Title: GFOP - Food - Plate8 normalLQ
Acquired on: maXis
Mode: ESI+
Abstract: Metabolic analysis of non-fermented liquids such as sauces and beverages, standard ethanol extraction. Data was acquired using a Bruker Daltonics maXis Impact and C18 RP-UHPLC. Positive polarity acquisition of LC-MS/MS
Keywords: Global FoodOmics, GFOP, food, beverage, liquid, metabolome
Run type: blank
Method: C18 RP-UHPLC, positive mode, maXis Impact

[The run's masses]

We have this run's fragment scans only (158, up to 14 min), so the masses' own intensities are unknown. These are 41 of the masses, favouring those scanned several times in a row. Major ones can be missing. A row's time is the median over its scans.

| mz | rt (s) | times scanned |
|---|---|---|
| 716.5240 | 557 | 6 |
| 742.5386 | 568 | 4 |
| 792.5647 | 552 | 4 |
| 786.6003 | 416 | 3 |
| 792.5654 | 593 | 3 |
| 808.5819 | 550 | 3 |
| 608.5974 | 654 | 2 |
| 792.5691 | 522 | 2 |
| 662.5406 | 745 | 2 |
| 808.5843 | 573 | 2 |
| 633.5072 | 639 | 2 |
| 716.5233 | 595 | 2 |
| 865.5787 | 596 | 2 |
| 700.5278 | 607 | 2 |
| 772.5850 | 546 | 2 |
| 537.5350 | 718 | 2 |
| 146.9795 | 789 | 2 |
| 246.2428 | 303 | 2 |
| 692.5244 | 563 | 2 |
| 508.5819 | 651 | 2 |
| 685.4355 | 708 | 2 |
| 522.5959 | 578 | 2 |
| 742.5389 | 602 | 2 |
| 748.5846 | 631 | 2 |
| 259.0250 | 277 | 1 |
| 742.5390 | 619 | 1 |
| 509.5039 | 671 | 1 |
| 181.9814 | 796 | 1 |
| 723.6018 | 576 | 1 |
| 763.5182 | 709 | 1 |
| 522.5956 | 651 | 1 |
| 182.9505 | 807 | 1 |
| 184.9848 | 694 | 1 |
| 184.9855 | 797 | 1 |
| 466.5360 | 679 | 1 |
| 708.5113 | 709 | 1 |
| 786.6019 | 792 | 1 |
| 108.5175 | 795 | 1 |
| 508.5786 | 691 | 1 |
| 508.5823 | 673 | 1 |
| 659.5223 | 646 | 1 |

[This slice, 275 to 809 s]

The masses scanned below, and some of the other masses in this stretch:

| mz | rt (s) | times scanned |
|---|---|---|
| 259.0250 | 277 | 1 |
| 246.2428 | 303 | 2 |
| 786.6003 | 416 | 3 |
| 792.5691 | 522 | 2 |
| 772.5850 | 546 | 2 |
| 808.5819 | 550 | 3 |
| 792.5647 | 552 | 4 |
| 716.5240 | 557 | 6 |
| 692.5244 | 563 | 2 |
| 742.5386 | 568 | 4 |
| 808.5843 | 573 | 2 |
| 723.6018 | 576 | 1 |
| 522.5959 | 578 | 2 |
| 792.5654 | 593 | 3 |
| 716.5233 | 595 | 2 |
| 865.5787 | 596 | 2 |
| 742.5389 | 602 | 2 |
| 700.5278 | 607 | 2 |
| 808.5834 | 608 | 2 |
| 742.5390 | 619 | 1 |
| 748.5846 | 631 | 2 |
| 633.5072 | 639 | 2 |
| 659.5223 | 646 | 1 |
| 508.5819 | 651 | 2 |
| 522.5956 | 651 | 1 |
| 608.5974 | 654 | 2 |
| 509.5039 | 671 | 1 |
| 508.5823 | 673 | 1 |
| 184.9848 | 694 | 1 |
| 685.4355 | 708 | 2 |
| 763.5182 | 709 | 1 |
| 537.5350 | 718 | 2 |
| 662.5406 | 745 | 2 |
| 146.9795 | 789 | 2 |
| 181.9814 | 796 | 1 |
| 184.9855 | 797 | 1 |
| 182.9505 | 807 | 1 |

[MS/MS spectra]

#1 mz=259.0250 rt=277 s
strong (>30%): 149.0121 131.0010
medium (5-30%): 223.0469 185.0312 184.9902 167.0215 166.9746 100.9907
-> Reads as metal adduct ion.

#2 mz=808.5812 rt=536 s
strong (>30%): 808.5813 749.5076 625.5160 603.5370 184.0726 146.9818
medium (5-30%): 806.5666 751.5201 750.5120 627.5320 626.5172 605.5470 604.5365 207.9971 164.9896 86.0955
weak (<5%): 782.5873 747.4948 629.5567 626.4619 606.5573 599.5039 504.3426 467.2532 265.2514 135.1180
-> Composition C44H84NNaO8P+; not identified further. Class: Glycerophospholipids.
Peak formulas, by exact mass:
  86.0955 C5H12N+
  146.9818 C2H5NaO4P+
  207.9971 C3H8NNaO6P+
  467.2532 C23H41NaO6P+
  749.5076 C41H75NaO8P+
  751.5201 C41H77NaO8P+
  808.5813 C44H84NNaO8P+ (precursor)

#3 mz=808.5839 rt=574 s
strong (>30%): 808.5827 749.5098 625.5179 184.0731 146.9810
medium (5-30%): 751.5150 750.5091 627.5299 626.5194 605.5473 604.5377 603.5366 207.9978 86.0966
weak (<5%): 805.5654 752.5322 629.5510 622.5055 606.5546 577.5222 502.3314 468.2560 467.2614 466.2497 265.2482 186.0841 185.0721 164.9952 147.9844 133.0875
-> Composition C44H84NNaO8P+; not identified further. Class: Glycerophospholipids. A better scan would help confirm this.
Peak formulas, by exact mass:
  86.0966 C5H12N+
  146.9810 C2H5NaO4P+
  207.9978 C3H8NNaO6P+
  603.5366 C39H71O4+
  749.5098 C41H75NaO8P+
  808.5827 C44H84NNaO8P+ (precursor)

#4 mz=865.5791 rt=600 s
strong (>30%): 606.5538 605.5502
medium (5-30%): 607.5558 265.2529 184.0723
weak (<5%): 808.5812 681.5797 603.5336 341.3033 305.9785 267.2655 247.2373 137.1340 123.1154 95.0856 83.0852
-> C45H86O13P+; most likely C45H85O13P as [M+H]+. No structure assigned. Class: Glycerophospholipids.
Peak formulas, by exact mass:
  95.0856 C7H11+
  265.2529 C18H33O+
  603.5336 C39H71O4+
  605.5502 C39H73O4+

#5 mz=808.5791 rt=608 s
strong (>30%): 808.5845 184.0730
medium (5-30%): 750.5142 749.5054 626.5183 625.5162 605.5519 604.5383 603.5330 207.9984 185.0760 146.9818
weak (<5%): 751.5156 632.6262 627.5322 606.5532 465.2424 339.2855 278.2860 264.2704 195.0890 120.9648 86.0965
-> Tentatively the lipid PC 38:6 (C46H80NO8P, [M+H]+). What was isolated is the M+2 isotope of that ion.

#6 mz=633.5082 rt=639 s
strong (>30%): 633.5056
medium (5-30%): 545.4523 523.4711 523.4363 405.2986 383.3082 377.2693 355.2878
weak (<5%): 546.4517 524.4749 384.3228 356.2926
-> Composition C37H70NaO6+; not identified further.

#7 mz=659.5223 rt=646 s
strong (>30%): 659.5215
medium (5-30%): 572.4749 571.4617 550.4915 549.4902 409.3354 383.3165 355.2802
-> Tentative composition C39H72NaO6+.
Peak formulas, by exact mass:
  355.2802 C19H40NaO4+
  383.3165 C23H43O4+
  549.4902 C35H65O4+
  659.5215 C39H72NaO6+ (precursor)

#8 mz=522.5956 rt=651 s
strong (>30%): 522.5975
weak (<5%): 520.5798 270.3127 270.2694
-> Composition C36H76N+; not identified further.

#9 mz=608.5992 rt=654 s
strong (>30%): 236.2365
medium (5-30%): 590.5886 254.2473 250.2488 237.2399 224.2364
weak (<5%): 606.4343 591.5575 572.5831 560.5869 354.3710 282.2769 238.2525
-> Tentatively the lipid Cer 39:1;O2 (C39H77NO3, [M+H]+).
Peak formulas, by exact mass:
  224.2364 C15H30N+
  236.2365 C16H30N+
  254.2473 C16H32NO+
  590.5886 C39H76NO2+

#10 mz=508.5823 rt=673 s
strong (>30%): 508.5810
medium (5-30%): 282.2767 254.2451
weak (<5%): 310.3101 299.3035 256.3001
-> Tentative composition C35H74N+.

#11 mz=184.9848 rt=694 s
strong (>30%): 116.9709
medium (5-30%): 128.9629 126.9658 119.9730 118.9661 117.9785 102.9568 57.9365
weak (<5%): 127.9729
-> Reads as inorganic or metal-containing ion.

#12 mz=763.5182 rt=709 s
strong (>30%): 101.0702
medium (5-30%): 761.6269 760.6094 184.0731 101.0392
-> Fragments with one fitting formula: 101.0702 C4H9N2O+, 101.0392 C8H5+. No confident formula. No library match.

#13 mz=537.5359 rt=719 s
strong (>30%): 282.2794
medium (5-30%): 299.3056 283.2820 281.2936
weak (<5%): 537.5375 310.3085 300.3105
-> [M+H]+ of C34H68N2O2; a weak lead is N-[2-(hexadecanoylamino)ethyl]hexadecanamide, CCCCCCCCCCCCCCCC(=O)NCCNC(=O)CCCCCCCCCCCCCCC or something close to it. Class: Fatty Acyls.
Peak formulas, by exact mass:
  281.2936 C18H37N2+
  282.2794 C18H36NO+
  299.3056 C18H39N2O+
  537.5375 C34H69N2O2+ (precursor)

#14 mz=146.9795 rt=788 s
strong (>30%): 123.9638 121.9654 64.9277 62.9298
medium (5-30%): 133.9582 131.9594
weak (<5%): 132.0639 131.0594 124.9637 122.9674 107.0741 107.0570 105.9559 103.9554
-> Reads as inorganic or metal-containing ion.

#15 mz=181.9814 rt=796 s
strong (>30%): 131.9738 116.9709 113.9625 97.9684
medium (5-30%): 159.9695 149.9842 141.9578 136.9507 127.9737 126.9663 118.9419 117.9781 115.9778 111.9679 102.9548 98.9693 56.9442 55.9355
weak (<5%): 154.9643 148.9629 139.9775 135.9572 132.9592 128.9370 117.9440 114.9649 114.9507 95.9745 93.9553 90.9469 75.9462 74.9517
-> Reads as inorganic or metal-containing ion.

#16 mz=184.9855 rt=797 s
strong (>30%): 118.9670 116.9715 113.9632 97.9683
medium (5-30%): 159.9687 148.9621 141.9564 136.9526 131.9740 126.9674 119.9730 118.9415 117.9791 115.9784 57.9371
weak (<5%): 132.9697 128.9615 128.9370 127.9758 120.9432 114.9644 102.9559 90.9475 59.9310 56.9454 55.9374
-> Reads as inorganic or metal-containing ion.

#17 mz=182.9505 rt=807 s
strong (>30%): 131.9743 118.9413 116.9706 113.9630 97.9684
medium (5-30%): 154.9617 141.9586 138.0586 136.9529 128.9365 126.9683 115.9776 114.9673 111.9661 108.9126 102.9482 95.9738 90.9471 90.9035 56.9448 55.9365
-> Reads as inorganic or metal-containing ion.

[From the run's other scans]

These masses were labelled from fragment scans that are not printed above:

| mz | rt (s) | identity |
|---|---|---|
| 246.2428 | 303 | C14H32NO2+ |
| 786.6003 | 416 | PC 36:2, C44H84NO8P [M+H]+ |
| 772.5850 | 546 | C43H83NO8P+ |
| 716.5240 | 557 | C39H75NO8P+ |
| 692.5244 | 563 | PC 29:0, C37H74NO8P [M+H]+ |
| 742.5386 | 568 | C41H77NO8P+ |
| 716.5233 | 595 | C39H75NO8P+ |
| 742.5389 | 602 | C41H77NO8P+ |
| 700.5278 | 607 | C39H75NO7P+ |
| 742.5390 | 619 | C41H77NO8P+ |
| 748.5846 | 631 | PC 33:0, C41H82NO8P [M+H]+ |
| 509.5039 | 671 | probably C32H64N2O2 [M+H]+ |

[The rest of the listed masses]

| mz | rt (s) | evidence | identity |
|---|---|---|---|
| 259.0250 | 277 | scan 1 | probably a metal adduct ion |
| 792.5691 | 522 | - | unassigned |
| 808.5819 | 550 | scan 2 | C44H84NNaO8P+ |
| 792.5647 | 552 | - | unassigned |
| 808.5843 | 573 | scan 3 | probably C44H84NNaO8P+ |
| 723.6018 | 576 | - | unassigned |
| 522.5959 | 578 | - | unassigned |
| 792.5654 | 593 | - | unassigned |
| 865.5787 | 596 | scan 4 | probably C45H85O13P [M+H]+ |
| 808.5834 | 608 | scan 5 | perhaps an isotope peak of C46H81NO8P+ |
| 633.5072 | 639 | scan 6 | probably C37H70NaO6+ |
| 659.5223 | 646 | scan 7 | tentatively C39H72NaO6+ |
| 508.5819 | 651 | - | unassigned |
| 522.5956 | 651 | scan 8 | probably C36H76N+ |
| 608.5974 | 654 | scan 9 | tentatively Cer 39:1;O2, C39H77NO3 [M+H]+ |
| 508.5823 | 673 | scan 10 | tentatively C35H74N+ |
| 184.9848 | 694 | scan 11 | probably an inorganic or metal-containing ion |
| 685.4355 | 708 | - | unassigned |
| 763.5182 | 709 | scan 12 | unassigned |
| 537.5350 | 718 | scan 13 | tentatively N-[2-(hexadecanoylamino)ethyl]hexadecanamide or an isomer, C34H68N2O2 [M+H]+, usually a lab contaminant |
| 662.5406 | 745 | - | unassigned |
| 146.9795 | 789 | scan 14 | probably an inorganic or metal-containing ion |
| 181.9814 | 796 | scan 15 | probably an inorganic or metal-containing ion |
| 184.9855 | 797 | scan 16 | probably an inorganic or metal-containing ion |
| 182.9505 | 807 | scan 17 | probably an inorganic or metal-containing ion |